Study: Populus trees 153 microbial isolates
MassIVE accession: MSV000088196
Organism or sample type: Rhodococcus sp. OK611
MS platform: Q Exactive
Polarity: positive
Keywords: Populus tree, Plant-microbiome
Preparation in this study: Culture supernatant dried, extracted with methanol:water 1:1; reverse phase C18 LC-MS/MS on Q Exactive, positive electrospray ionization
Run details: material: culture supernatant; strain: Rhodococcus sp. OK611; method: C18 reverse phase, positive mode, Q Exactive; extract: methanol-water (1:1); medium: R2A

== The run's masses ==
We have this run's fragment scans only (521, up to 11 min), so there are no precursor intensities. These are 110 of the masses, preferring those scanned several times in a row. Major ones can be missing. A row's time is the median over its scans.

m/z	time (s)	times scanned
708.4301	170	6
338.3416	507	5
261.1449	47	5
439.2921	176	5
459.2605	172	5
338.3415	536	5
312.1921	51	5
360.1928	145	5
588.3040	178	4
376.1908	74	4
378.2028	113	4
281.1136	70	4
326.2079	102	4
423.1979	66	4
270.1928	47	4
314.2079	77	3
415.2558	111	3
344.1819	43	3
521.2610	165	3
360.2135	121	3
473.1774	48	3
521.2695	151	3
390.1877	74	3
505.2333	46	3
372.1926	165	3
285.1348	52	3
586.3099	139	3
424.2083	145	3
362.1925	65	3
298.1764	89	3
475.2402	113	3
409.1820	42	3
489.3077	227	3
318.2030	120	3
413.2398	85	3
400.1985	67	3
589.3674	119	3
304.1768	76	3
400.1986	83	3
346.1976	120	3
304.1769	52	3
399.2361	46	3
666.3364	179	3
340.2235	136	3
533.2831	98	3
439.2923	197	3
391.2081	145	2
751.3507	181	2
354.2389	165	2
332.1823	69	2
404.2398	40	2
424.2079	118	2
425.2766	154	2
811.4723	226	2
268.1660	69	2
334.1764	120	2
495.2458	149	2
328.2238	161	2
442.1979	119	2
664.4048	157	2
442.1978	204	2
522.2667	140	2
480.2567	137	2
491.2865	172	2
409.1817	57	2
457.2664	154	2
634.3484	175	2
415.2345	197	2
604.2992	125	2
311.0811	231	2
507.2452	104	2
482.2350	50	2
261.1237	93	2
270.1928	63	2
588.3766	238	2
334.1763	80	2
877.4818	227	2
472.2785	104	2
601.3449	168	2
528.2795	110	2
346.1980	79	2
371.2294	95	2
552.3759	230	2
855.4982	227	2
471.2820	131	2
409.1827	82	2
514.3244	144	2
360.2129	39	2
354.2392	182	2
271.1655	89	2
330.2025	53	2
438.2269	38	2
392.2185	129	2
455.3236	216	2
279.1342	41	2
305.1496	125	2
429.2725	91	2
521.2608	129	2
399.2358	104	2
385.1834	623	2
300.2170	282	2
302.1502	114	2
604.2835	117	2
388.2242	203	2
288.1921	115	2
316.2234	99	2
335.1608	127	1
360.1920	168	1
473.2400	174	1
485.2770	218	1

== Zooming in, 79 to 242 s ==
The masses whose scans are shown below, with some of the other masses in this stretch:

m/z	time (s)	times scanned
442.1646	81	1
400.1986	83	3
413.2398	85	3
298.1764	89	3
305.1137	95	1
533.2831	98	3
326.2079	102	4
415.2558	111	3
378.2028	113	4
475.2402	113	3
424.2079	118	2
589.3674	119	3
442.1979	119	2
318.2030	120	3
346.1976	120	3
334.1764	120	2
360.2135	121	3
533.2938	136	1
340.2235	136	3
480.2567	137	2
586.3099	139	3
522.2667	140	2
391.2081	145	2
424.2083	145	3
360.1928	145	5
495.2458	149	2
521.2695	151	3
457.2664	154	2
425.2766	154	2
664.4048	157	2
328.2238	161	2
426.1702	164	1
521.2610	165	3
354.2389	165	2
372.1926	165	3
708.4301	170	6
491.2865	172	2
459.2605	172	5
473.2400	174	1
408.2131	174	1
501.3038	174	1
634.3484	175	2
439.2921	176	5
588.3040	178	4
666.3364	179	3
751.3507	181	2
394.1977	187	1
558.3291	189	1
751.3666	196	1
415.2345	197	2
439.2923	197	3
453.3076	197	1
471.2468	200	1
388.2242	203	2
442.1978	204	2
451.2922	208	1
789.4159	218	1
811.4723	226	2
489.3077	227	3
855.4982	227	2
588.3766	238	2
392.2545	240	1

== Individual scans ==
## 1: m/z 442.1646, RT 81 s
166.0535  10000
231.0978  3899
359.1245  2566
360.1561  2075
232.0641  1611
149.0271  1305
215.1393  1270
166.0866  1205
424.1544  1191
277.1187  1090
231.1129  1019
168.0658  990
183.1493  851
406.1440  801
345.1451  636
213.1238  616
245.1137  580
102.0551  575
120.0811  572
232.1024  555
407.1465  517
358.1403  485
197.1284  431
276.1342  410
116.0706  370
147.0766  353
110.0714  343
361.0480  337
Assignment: Likely formula C19H27N3O7S ([M+H]+, ion C19H28N3O7S+). Class: Carboxylic acids and derivatives.
Peak assignments: 424.1544 = C19H26N3O6S+ (H2O lost) | 406.1440 = C19H24N3O5S+ (2 H2O lost) | 360.1561 = C18H22N3O5+ | 359.1245 = C18H19N2O6+ | 358.1403 = C18H20N3O5+ | 345.1451 = C18H21N2O5+ | 277.1187 = C14H17N2O4+ | 276.1342 = C14H18N3O3+ | 245.1137 = C10H17N2O5+ | 232.0641 = C9H14NO4S+ | 231.1129 = C13H15N2O2+ | 231.0978 = C9H15N2O5+ | 215.1393 = C10H19N2O3+ | 213.1238 = C10H17N2O3+ | 183.1493 = C10H19N2O+ | 168.0658 = C8H10NO3+ | 166.0866 = C9H12NO2+ | 166.0535 = C5H12NO3S+ | 149.0271 = C5H9O3S+ | 102.0551 = C4H8NO2+

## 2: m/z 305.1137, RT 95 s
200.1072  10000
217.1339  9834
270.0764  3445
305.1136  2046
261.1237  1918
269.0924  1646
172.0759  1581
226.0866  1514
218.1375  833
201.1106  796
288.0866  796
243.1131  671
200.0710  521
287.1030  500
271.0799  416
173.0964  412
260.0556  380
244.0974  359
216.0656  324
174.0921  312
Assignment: Ion formula C15H17N2O5+; adduct and structure open.
Peak assignments: 305.1136 = C15H17N2O5+ (precursor) | 288.0866 = C15H14NO5+ (NH3 lost) | 287.1030 = C15H15N2O4+ (H2O lost) | 270.0764 = C15H12NO4+ (H2O + NH3 lost) | 269.0924 = C15H13N2O3+ (2 H2O lost) | 261.1237 = C14H17N2O3+ (CO2 lost) | 243.1131 = C14H15N2O2+ (CH2O3 lost) | 226.0866 = C14H12NO2+ (CH5NO3 lost) | 217.1339 = C13H17N2O+ (C2O4 lost) | 200.1072 = C13H14NO+ | 200.0710 = C12H10NO2+ | 173.0964 = C12H13O+ | 172.0759 = C11H10NO+

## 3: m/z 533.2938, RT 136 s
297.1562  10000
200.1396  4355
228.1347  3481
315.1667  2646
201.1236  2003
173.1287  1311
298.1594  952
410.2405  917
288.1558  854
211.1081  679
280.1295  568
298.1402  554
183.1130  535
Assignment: Likely formula C22H40N6O9 ([M+H]+, ion C22H41N6O9+).
Peak assignments: 410.2405 = C19H32N5O5+ | 315.1667 = C13H23N4O5+ | 298.1402 = C13H20N3O5+ | 297.1562 = C13H21N4O4+ | 288.1558 = C12H22N3O5+ | 280.1295 = C13H18N3O4+ | 228.1347 = C10H18N3O3+ | 211.1081 = C10H15N2O3+ | 201.1236 = C9H17N2O3+ | 200.1396 = C9H18N3O2+ | 183.1130 = C9H15N2O2+ | 173.1287 = C8H17N2O2+

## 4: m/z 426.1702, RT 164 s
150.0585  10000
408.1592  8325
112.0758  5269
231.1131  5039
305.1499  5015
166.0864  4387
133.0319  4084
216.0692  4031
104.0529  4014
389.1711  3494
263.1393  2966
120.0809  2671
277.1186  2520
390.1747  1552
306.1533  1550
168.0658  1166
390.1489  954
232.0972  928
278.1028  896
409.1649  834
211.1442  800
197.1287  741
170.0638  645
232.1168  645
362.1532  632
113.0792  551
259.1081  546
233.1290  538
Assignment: Likely formula C19H27N3O6S ([M+H]+, ion C19H28N3O6S+).
Possible structures for C19H27N3O6S [M+H]+ (probability): CSCCC(NC(=O)CCC(N)C(=O)NC(Cc1ccccc1)C(=O)O)C(=O)O (in silico): 0.21 | other: 0.79
Peak assignments: 408.1592 = C19H26N3O5S+ (H2O lost) | 390.1489 = C19H24N3O4S+ (2 H2O lost) | 362.1532 = C18H24N3O3S+ (CH2O2 + H2O lost) | 305.1499 = C16H21N2O4+ | 278.1028 = C14H16NO5+ | 277.1186 = C14H17N2O4+ | 263.1393 = C14H19N2O3+ | 259.1081 = C14H15N2O3+ | 233.1290 = C13H17N2O2+ | 232.0972 = C13H14NO3+ | 231.1131 = C13H15N2O2+ | 216.0692 = C9H14NO3S+ | 211.1442 = C11H19N2O2+ | 170.0638 = C8H12NOS+ | 168.0658 = C8H10NO3+ | 166.0864 = C9H12NO2+ | 150.0585 = C5H12NO2S+ | 133.0319 = C5H9O2S+ | 112.0758 = C6H10NO+ | 104.0529 = C4H10NS+

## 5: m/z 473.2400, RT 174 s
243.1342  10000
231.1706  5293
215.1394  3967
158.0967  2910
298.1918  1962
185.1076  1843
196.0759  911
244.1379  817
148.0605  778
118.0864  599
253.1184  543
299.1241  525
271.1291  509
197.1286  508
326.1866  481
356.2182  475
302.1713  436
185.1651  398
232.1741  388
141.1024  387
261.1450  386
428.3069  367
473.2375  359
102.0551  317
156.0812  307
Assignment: Likely formula C24H32N4O6 ([M+H]+, ion C24H33N4O6+). A better scan would help confirm this.
Peak assignments: 473.2375 = C24H33N4O6+ (precursor) | 326.1866 = C19H24N3O2+ | 302.1713 = C13H24N3O5+ | 299.1241 = C13H19N2O6+ | 298.1918 = C18H24N3O+ | 271.1291 = C12H19N2O5+ | 253.1184 = C12H17N2O4+ | 243.1342 = C11H19N2O4+ | 231.1706 = C11H23N2O3+ | 215.1394 = C10H19N2O3+ | 196.0759 = C13H10NO+ | 185.1076 = C12H13N2+ | 158.0967 = C11H12N+ | 148.0605 = C5H10NO4+ | 118.0864 = C5H12NO2+

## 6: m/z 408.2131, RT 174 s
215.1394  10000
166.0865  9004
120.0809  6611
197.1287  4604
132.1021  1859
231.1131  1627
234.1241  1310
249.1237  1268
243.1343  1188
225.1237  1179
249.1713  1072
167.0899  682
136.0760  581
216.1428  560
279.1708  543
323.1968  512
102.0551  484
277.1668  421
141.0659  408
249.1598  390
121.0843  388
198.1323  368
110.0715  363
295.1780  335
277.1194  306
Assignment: [M+H]+ of C20H29N3O6; a weak lead is Glu-Leu-Phe, CC(C)CC(NC(=O)C(N)CCC(=O)O)C(=O)NC(Cc1ccccc1)C(=O)O or something close to it. Class: Polypeptides.
Possible structures for C20H29N3O6 [M+H]+ (probability): Glu-Leu-Phe, CC(C)CC(NC(=O)C(N)CCC(=O)O)C(=O)NC(Cc1ccccc1)C(=O)O: 0.27 | other: 0.73
Peak assignments: 323.1968 = C17H27N2O4+ (C3H3NO2 lost) | 279.1708 = C15H23N2O3+ | 249.1237 = C13H17N2O3+ | 243.1343 = C11H19N2O4+ | 234.1241 = C12H16N3O2+ | 231.1131 = C13H15N2O2+ | 225.1237 = C11H17N2O3+ | 215.1394 = C10H19N2O3+ | 166.0865 = C9H12NO2+ | 141.0659 = C6H9N2O2+ | 136.0760 = C8H10NO+ | 132.1021 = C6H14NO2+ | 102.0551 = C4H8NO2+

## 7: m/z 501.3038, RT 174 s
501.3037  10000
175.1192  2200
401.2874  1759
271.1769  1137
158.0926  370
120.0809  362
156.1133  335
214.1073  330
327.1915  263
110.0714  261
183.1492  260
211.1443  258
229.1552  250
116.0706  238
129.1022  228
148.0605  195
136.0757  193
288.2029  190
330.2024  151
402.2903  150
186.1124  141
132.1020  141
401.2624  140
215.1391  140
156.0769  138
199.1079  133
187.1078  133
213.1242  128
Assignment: Likely formula C22H40N6O7 ([M+H]+, ion C22H41N6O7+). Class: Polypeptides.
Peak assignments: 501.3037 = C22H41N6O7+ (precursor) | 401.2874 = C18H37N6O4+ | 330.2024 = C15H28N3O5+ | 327.1915 = C16H27N2O5+ | 288.2029 = C12H26N5O3+ | 271.1769 = C12H23N4O3+ | 229.1552 = C11H21N2O3+ | 215.1391 = C10H19N2O3+ | 214.1073 = C10H16NO4+ | 213.1242 = C10H17N2O3+ | 211.1443 = C11H19N2O2+ | 199.1079 = C9H15N2O3+ | 187.1078 = C8H15N2O3+ | 186.1124 = C9H16NO3+ | 183.1492 = C10H19N2O+ | 175.1192 = C6H15N4O2+ | 158.0926 = C6H12N3O2+ | 156.1133 = C7H14N3O+ | 156.0769 = C6H10N3O2+ | 148.0605 = C5H10NO4+ | 136.0757 = C8H10NO+ | 132.1020 = C6H14NO2+ | 129.1022 = C6H13N2O+ | 116.0706 = C5H10NO2+ | 110.0714 = C5H8N3+

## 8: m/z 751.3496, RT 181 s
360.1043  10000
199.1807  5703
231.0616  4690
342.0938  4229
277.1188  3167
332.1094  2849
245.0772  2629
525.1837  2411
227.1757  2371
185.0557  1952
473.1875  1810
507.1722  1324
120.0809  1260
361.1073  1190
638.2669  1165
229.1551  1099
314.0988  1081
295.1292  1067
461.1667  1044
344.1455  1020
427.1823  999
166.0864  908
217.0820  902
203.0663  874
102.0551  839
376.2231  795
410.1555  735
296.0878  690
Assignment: Likely formula C34H50N6O13 ([M+H]+, ion C34H51N6O13+). Class: Carboxylic acids and derivatives.
Peak assignments: 638.2669 = C28H40N5O12+ | 525.1837 = C22H29N4O11+ | 507.1722 = C22H27N4O10+ | 473.1875 = C19H29N4O10+ | 376.2231 = C20H30N3O4+ | 360.1043 = C13H18N3O9+ | 344.1455 = C14H22N3O7+ | 342.0938 = C13H16N3O8+ | 332.1094 = C12H18N3O8+ | 314.0988 = C12H16N3O7+ | 296.0878 = C12H14N3O6+ | 295.1292 = C14H19N2O5+ | 245.0772 = C9H13N2O6+ | 231.0616 = C8H11N2O6+ | 229.1551 = C11H21N2O3+ | 227.1757 = C12H23N2O2+ | 217.0820 = C8H13N2O5+ | 203.0663 = C7H11N2O5+ | 199.1807 = C11H23N2O+ | 185.0557 = C7H9N2O4+ | 166.0864 = C9H12NO2+ | 102.0551 = C4H8NO2+

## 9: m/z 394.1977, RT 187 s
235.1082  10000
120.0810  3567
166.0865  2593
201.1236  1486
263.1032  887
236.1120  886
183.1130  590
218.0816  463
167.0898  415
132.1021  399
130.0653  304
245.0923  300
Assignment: Likely formula C19H27N3O6 ([M+H]+, ion C19H28N3O6+).
Possible structures for C19H27N3O6 [M+H]+ (probability): Asp-Phe-Leu, CC(C)CC(NC(=O)C(Cc1ccccc1)NC(=O)C(N)CC(=O)O)C(=O)O: 0.11 | Asp-Phe-Ile, CCC(C)C(NC(=O)C(Cc1ccccc1)NC(=O)C(N)CC(=O)O)C(=O)O: 0.08 | other: 0.81
Peak assignments: 263.1032 = C13H15N2O4+ | 235.1082 = C12H15N2O3+ | 218.0816 = C12H12NO3+ | 201.1236 = C9H17N2O3+ | 183.1130 = C9H15N2O2+ | 166.0865 = C9H12NO2+

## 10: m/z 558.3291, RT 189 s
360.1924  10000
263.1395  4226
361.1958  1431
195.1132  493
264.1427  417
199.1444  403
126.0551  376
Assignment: Likely CC(C)C(N)C(=O)NC(C(=O)N1CCCC1C(=O)N1CCCC1C(=O)NC(Cc1ccccc1)C(=O)O)C(C)C or a close isomer (C29H43N5O6, [M+H]+). Class: Polypeptides.
Peak assignments: 360.1924 = C19H26N3O4+ | 263.1395 = C14H19N2O3+ | 199.1444 = C10H19N2O2+ | 195.1132 = C10H15N2O2+

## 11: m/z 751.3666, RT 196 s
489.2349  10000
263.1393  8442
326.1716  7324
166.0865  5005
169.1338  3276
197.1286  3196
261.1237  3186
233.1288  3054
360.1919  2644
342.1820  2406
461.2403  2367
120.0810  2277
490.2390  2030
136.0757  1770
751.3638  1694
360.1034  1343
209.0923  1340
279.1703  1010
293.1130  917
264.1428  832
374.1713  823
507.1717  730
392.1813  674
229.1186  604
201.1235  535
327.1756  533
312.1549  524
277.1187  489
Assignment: Likely CC(C)C(NC(=O)C1CCCN1C(=O)C(N)Cc1ccc(O)cc1)C(=O)NC(CCC(=O)O)C(=O)N1CCCC1C(=O)NC(Cc1ccccc1)C(=O)O or a close isomer (C38H50N6O10, [M+H]+). Class: Carboxylic acids and derivatives.
Peak assignments: 751.3638 = C38H51N6O10+ (precursor) | 507.1717 = C22H27N4O10+ | 489.2349 = C24H33N4O7+ | 392.1813 = C19H26N3O6+ | 374.1713 = C19H24N3O5+ | 360.1919 = C19H26N3O4+ | 342.1820 = C19H24N3O3+ | 326.1716 = C15H24N3O5+ | 312.1549 = C14H22N3O5+ | 293.1130 = C14H17N2O5+ | 279.1703 = C15H23N2O3+ | 277.1187 = C14H17N2O4+ | 263.1393 = C14H19N2O3+ | 261.1237 = C14H17N2O3+ | 233.1288 = C13H17N2O2+ | 229.1186 = C10H17N2O4+ | 209.0923 = C10H13N2O3+ | 201.1235 = C9H17N2O3+ | 169.1338 = C9H17N2O+ | 166.0865 = C9H12NO2+ | 136.0757 = C8H10NO+

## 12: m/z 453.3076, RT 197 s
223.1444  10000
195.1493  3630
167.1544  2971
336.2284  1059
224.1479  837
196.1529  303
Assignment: Likely formula C23H40N4O5 ([M+H]+, ion C23H41N4O5+).
Peak assignments: 336.2284 = C18H30N3O3+ | 223.1444 = C12H19N2O2+ | 195.1493 = C11H19N2O+ | 167.1544 = C10H19N2+

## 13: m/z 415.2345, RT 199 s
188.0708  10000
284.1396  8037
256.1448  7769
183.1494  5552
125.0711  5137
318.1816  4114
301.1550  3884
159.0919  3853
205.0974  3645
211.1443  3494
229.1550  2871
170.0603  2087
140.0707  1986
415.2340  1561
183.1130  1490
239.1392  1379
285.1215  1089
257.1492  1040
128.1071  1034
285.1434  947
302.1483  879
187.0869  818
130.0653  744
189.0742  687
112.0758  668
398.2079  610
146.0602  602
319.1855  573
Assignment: [M+H]+ of C22H30N4O4; a weak lead is CCC(C)C(NC(=O)C(Cc1c[nH]c2ccccc12)NC(=O)C1CCCN1)C(=O)O or something close to it.
Peak assignments: 415.2340 = C22H31N4O4+ (precursor) | 398.2079 = C22H28N3O4+ (NH3 lost) | 318.1816 = C17H24N3O3+ (C5H7NO lost) | 301.1550 = C17H21N2O3+ | 284.1396 = C16H18N3O2+ | 256.1448 = C15H18N3O+ | 239.1392 = C12H19N2O3+ | 229.1550 = C11H21N2O3+ | 211.1443 = C11H19N2O2+ | 205.0974 = C11H13N2O2+ | 188.0708 = C11H10NO2+ | 187.0869 = C11H11N2O+ | 183.1494 = C10H19N2O+ | 183.1130 = C9H15N2O2+ | 170.0603 = C11H8NO+ | 159.0919 = C10H11N2+ | 146.0602 = C9H8NO+ | 140.0707 = C7H10NO2+ | 130.0653 = C9H8N+ | 128.1071 = C7H14NO+ | 125.0711 = C6H9N2O+ | 112.0758 = C6H10NO+

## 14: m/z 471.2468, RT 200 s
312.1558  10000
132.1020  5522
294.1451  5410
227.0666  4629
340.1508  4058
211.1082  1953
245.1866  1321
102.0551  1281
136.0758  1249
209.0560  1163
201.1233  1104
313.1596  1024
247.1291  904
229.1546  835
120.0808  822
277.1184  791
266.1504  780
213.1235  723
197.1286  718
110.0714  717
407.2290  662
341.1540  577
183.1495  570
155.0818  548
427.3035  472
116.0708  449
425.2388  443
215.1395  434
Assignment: Best ion formula, uncertain: C21H35N4O8+.
Peak assignments: 425.2388 = C20H33N4O6+ (CH2O2 lost) | 407.2290 = C20H31N4O5+ (CH2O2 + H2O lost) | 340.1508 = C15H22N3O6+ | 312.1558 = C14H22N3O5+ | 294.1451 = C14H20N3O4+ | 277.1184 = C14H17N2O4+ | 266.1504 = C13H20N3O3+ | 247.1291 = C10H19N2O5+ | 245.1866 = C12H25N2O3+ | 229.1546 = C11H21N2O3+ | 227.0666 = C9H11N2O5+ | 215.1395 = C10H19N2O3+ | 213.1235 = C10H17N2O3+ | 211.1082 = C10H15N2O3+ | 209.0560 = C9H9N2O4+ | 201.1233 = C9H17N2O3+ | 183.1495 = C10H19N2O+ | 155.0818 = C7H11N2O2+ | 136.0758 = C8H10NO+ | 132.1020 = C6H14NO2+ | 116.0708 = C5H10NO2+ | 110.0714 = C5H8N3+ | 102.0551 = C4H8NO2+

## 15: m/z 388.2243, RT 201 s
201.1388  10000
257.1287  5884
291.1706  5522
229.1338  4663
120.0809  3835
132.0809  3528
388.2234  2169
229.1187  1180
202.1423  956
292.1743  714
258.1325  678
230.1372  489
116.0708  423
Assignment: Likely formula C21H29N3O4 ([M+H]+, ion C21H30N3O4+). Class: Carboxylic acids and derivatives.
Peak assignments: 388.2234 = C21H30N3O4+ (precursor) | 291.1706 = C16H23N2O3+ (C5H7NO lost) | 257.1287 = C15H17N2O2+ | 229.1338 = C14H17N2O+ | 229.1187 = C10H17N2O4+ | 201.1388 = C13H17N2+ | 132.0809 = C9H10N+ | 116.0708 = C5H10NO2+

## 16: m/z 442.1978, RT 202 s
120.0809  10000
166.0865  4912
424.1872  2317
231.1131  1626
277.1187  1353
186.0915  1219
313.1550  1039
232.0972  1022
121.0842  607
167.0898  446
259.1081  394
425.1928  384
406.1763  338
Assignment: Likely formula C23H27N3O6 ([M+H]+, ion C23H28N3O6+). Class: Carboxylic acids and derivatives.
Possible structures for C23H27N3O6 [M+H]+ (probability): NC(CCC(=O)NC(Cc1ccccc1)C(=O)NC(Cc1ccccc1)C(=O)O)C(=O)O (in silico): 0.09 | NC(CCC(=O)NC(Cc1ccccc1)C(=O)O)C(=O)NC(Cc1ccccc1)C(=O)O (in silico): 0.08 | Glu-Phe-Phe, NC(CCC(=O)O)C(=O)NC(Cc1ccccc1)C(=O)NC(Cc1ccccc1)C(=O)O: 0.04 | other: 0.79
Peak assignments: 424.1872 = C23H26N3O5+ (H2O lost) | 313.1550 = C18H21N2O3+ | 277.1187 = C14H17N2O4+ | 232.0972 = C13H14NO3+ | 231.1131 = C13H15N2O2+ | 186.0915 = C12H12NO+ | 166.0865 = C9H12NO2+

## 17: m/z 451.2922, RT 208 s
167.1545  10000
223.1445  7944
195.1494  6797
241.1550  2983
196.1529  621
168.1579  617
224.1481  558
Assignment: Best ion formula, uncertain: C23H39N4O5+.
Peak assignments: 241.1550 = C12H21N2O3+ | 223.1445 = C12H19N2O2+ | 195.1494 = C11H19N2O+ | 167.1545 = C10H19N2+

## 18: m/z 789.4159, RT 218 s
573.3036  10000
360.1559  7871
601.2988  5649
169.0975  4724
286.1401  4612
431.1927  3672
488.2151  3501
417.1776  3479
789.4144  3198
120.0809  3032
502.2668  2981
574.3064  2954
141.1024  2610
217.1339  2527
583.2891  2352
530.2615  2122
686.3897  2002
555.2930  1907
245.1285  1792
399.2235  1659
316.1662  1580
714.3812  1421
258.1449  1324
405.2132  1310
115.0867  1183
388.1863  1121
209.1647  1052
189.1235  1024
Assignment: Best ion formula, uncertain: C37H57N8O11+.
Peak assignments: 789.4144 = C37H57N8O11+ (precursor) | 714.3812 = C35H52N7O9+ (C2H5NO2 lost) | 686.3897 = C34H52N7O8+ | 601.2988 = C29H41N6O8+ | 488.2151 = C23H30N5O7+ | 388.1863 = C20H26N3O5+ | 316.1662 = C17H22N3O3+ | 286.1401 = C12H20N3O5+ | 258.1449 = C11H20N3O4+ | 245.1285 = C14H17N2O2+ | 217.1339 = C13H17N2O+ | 209.1647 = C12H21N2O+ | 189.1235 = C8H17N2O3+ | 169.0975 = C8H13N2O2+ | 141.1024 = C7H13N2O+ | 115.0867 = C5H11N2O+

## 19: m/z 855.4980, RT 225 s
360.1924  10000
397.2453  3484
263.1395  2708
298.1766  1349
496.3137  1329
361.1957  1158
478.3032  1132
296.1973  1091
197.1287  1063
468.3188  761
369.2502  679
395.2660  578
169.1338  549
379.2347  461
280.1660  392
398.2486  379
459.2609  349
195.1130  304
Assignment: [M+H]+ of C43H66N8O10; a weak lead is CC(C)C(NC(=O)C(NC(=O)C1CCCN1C(=O)C(N)C(C)O)C(C)C)C(=O)NC(C(=O)N1CCCC1C(=O)N1CCCC1C(=O)NC(Cc1ccccc1)C(=O)O)C(C)C or something close to it. Class: Polypeptides.
Peak assignments: 296.1973 = C15H26N3O3+ | 263.1395 = C14H19N2O3+ | 169.1338 = C9H17N2O+

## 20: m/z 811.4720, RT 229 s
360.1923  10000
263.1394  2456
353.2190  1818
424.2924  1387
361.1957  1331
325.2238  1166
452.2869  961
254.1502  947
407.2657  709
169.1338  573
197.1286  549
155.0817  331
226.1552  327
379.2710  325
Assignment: Best ion formula, uncertain: C41H63N8O9+.
Peak assignments: 325.2238 = C16H29N4O3+ | 263.1394 = C14H19N2O3+ | 254.1502 = C12H20N3O3+ | 169.1338 = C9H17N2O+

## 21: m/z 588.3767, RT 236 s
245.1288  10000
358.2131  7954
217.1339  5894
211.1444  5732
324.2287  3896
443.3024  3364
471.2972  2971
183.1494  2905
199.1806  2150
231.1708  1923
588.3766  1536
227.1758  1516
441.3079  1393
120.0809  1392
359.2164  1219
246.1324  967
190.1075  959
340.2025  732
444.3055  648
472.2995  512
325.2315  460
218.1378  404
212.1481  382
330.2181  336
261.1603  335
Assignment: Likely formula C31H49N5O6 ([M+H]+, ion C31H50N5O6+). Class: Polypeptides.
Possible structures for C31H49N5O6 [M+H]+ (probability): CCC(C)C(NC(=O)C(NC(=O)C1CCCN1C(=O)C(N)Cc1ccccc1)C(C)CC)C(=O)NC(C(=O)O)C(C)C: 0.15 | CCC(C)C(NC(=O)C1CCCN1C(=O)C(N)Cc1ccccc1)C(=O)NC(CC(C)C)C(=O)NC(C(=O)O)C(C)C: 0.04 | other: 0.81
Peak assignments: 588.3766 = C31H50N5O6+ (precursor) | 471.2972 = C26H39N4O4+ | 443.3024 = C25H39N4O3+ | 441.3079 = C22H41N4O5+ | 358.2131 = C20H28N3O3+ | 340.2025 = C20H26N3O2+ | 324.2287 = C17H30N3O3+ | 245.1288 = C14H17N2O2+ | 231.1708 = C11H23N2O3+ | 227.1758 = C12H23N2O2+ | 217.1339 = C13H17N2O+ | 211.1444 = C11H19N2O2+ | 199.1806 = C11H23N2O+ | 190.1075 = C8H16NO4+ | 183.1494 = C10H19N2O+

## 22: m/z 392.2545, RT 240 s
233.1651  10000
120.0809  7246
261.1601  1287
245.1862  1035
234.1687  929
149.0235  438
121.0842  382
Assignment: [M+H]+ of C21H33N3O4; a weak lead is Phe-Leu-Leu, CC(C)CC(NC(=O)C(CC(C)C)NC(=O)C(N)Cc1ccccc1)C(=O)O or something close to it. Class: Polypeptides.
Possible structures for C21H33N3O4 [M+H]+ (probability): Phe-Leu-Leu, CC(C)CC(NC(=O)C(CC(C)C)NC(=O)C(N)Cc1ccccc1)C(=O)O: 0.34 | Phe-Leu-Ile, CCC(C)C(NC(=O)C(CC(C)C)NC(=O)C(N)Cc1ccccc1)C(=O)O: 0.14 | Phe-Ile-Leu, CCC(C)C(NC(=O)C(N)Cc1ccccc1)C(=O)NC(CC(C)C)C(=O)O: 0.08 | Phe-Ile-Ile, CCC(C)C(NC(=O)C(NC(=O)C(N)Cc1ccccc1)C(C)CC)C(=O)O: 0.05 | other: 0.39
Peak assignments: 261.1601 = C15H21N2O2+ | 245.1862 = C12H25N2O3+ | 233.1651 = C14H21N2O+ | 149.0235 = C8H5O3+

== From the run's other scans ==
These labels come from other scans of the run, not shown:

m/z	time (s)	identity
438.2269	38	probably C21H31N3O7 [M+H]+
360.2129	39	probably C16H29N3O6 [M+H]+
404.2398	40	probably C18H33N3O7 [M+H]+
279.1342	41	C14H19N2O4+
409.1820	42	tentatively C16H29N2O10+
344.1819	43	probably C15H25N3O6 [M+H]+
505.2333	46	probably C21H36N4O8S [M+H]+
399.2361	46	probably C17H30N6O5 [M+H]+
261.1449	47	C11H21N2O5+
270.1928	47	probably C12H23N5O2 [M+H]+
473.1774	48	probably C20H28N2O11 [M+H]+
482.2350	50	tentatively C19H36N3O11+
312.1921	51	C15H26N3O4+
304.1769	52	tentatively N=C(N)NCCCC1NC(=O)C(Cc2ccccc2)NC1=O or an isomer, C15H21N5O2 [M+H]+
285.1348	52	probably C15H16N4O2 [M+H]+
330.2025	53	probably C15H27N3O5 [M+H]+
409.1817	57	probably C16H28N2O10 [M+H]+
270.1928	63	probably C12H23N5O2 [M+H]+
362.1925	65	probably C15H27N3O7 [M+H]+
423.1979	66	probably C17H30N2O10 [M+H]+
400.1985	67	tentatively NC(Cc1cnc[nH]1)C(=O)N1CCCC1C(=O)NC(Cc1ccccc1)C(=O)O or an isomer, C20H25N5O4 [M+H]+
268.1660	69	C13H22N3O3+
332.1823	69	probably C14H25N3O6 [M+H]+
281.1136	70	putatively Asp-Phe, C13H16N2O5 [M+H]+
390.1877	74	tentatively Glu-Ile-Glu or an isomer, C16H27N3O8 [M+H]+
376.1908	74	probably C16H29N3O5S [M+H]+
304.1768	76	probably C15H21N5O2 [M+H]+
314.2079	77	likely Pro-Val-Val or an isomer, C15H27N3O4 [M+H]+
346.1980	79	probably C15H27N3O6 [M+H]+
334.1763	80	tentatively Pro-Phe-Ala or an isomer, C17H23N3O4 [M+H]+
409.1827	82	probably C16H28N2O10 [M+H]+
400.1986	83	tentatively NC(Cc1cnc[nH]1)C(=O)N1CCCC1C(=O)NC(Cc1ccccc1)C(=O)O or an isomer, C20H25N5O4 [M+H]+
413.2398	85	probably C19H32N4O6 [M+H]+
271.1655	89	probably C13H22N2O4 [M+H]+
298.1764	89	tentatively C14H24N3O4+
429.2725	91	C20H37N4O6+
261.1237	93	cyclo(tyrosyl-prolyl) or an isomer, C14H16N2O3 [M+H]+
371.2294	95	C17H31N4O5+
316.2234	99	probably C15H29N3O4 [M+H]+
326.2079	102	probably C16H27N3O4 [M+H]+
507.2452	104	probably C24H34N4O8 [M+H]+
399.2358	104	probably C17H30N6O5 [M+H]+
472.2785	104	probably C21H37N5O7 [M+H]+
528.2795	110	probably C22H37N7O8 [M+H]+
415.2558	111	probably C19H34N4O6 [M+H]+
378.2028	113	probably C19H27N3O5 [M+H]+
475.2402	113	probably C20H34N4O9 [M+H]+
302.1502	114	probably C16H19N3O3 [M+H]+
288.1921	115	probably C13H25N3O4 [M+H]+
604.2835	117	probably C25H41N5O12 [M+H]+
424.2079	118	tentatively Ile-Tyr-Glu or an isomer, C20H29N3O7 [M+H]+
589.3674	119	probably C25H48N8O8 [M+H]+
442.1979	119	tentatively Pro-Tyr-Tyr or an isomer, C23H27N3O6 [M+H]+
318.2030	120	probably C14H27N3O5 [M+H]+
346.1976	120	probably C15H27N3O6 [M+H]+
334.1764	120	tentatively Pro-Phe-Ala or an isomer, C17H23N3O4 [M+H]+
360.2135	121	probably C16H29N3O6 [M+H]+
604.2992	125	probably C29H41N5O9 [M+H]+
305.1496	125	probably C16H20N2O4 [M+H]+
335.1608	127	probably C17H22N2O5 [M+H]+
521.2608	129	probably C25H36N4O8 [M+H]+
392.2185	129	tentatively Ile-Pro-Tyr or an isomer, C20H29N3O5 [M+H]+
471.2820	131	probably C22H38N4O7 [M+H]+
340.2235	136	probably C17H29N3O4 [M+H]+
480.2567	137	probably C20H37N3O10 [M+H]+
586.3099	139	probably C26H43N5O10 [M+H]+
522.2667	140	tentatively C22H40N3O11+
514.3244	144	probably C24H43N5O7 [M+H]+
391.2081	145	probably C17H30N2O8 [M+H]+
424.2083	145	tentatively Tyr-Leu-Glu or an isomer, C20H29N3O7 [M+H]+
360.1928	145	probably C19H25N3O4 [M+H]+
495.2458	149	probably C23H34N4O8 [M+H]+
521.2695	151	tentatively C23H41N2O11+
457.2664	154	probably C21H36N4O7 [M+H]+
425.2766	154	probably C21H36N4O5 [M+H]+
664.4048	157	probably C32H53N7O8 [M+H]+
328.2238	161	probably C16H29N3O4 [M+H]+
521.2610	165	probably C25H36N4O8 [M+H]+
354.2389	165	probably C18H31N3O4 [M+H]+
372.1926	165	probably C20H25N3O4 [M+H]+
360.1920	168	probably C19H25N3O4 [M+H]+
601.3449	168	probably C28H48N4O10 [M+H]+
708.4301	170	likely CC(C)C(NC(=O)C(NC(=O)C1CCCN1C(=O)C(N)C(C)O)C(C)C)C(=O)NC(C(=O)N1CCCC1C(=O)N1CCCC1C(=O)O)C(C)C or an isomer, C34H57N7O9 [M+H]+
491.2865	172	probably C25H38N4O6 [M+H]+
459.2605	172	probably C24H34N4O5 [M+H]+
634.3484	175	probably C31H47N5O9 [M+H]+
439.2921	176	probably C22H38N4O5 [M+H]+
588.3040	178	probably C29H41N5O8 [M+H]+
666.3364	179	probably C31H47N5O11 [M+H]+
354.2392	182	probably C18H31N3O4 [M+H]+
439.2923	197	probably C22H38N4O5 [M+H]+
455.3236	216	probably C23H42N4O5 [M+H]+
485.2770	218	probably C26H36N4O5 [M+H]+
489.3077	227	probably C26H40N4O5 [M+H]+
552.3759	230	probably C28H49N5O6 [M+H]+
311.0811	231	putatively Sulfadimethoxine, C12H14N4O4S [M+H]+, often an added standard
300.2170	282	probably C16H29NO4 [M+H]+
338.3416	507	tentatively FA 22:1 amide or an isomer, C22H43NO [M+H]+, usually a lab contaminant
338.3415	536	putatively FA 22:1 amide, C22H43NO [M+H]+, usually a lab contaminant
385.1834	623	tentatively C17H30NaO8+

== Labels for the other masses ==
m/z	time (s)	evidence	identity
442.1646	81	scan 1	probably C19H27N3O7S [M+H]+
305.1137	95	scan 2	C15H17N2O5+
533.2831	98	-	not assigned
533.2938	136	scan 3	probably C22H40N6O9 [M+H]+
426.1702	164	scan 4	probably C19H27N3O6S [M+H]+
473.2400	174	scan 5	probably C24H32N4O6 [M+H]+
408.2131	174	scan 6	tentatively Glu-Leu-Phe or an isomer, C20H29N3O6 [M+H]+
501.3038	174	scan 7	probably C22H40N6O7 [M+H]+
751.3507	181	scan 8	probably C34H50N6O13 [M+H]+
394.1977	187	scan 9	probably C19H27N3O6 [M+H]+
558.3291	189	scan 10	likely CC(C)C(N)C(=O)NC(C(=O)N1CCCC1C(=O)N1CCCC1C(=O)NC(Cc1ccccc1)C(=O)O)C(C)C or an isomer, C29H43N5O6 [M+H]+
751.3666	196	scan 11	likely CC(C)C(NC(=O)C1CCCN1C(=O)C(N)Cc1ccc(O)cc1)C(=O)NC(CCC(=O)O)C(=O)N1CCCC1C(=O)NC(Cc1ccccc1)C(=O)O or an isomer, C38H50N6O10 [M+H]+
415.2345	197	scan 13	tentatively CCC(C)C(NC(=O)C(Cc1c[nH]c2ccccc12)NC(=O)C1CCCN1)C(=O)O or an isomer, C22H30N4O4 [M+H]+
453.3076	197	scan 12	probably C23H40N4O5 [M+H]+
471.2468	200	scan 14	tentatively C21H35N4O8+
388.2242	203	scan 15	probably C21H29N3O4 [M+H]+
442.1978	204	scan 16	probably C23H27N3O6 [M+H]+
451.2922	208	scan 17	tentatively C23H39N4O5+
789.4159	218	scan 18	tentatively C37H57N8O11+
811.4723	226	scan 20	tentatively C41H63N8O9+
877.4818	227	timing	probably [M+Na]+ of the molecule that gives 855.4982 (C43H66N8O10)
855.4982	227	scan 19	tentatively CC(C)C(NC(=O)C(NC(=O)C1CCCN1C(=O)C(N)C(C)O)C(C)C)C(=O)NC(C(=O)N1CCCC1C(=O)N1CCCC1C(=O)NC(Cc1ccccc1)C(=O)O)C(C)C or an isomer, C43H66N8O10 [M+H]+
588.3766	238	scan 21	probably C31H49N5O6 [M+H]+
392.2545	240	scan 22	tentatively Phe-Leu-Leu or an isomer, C21H33N3O4 [M+H]+

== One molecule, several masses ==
- At 227 s, 2 masses probably come from one molecule, tentatively CC(C)C(NC(=O)C(NC(=O)C1CCCN1C(=O)C(N)C(C)O)C(C)C)C(=O)NC(C(=O)N1CCCC1C(=O)N1CCCC1C(=O)NC(Cc1ccccc1)C(=O)O)C(C)C or an isomer (C43H66N8O10): 855.4982 [M+H]+ and 877.4818 [M+Na]+.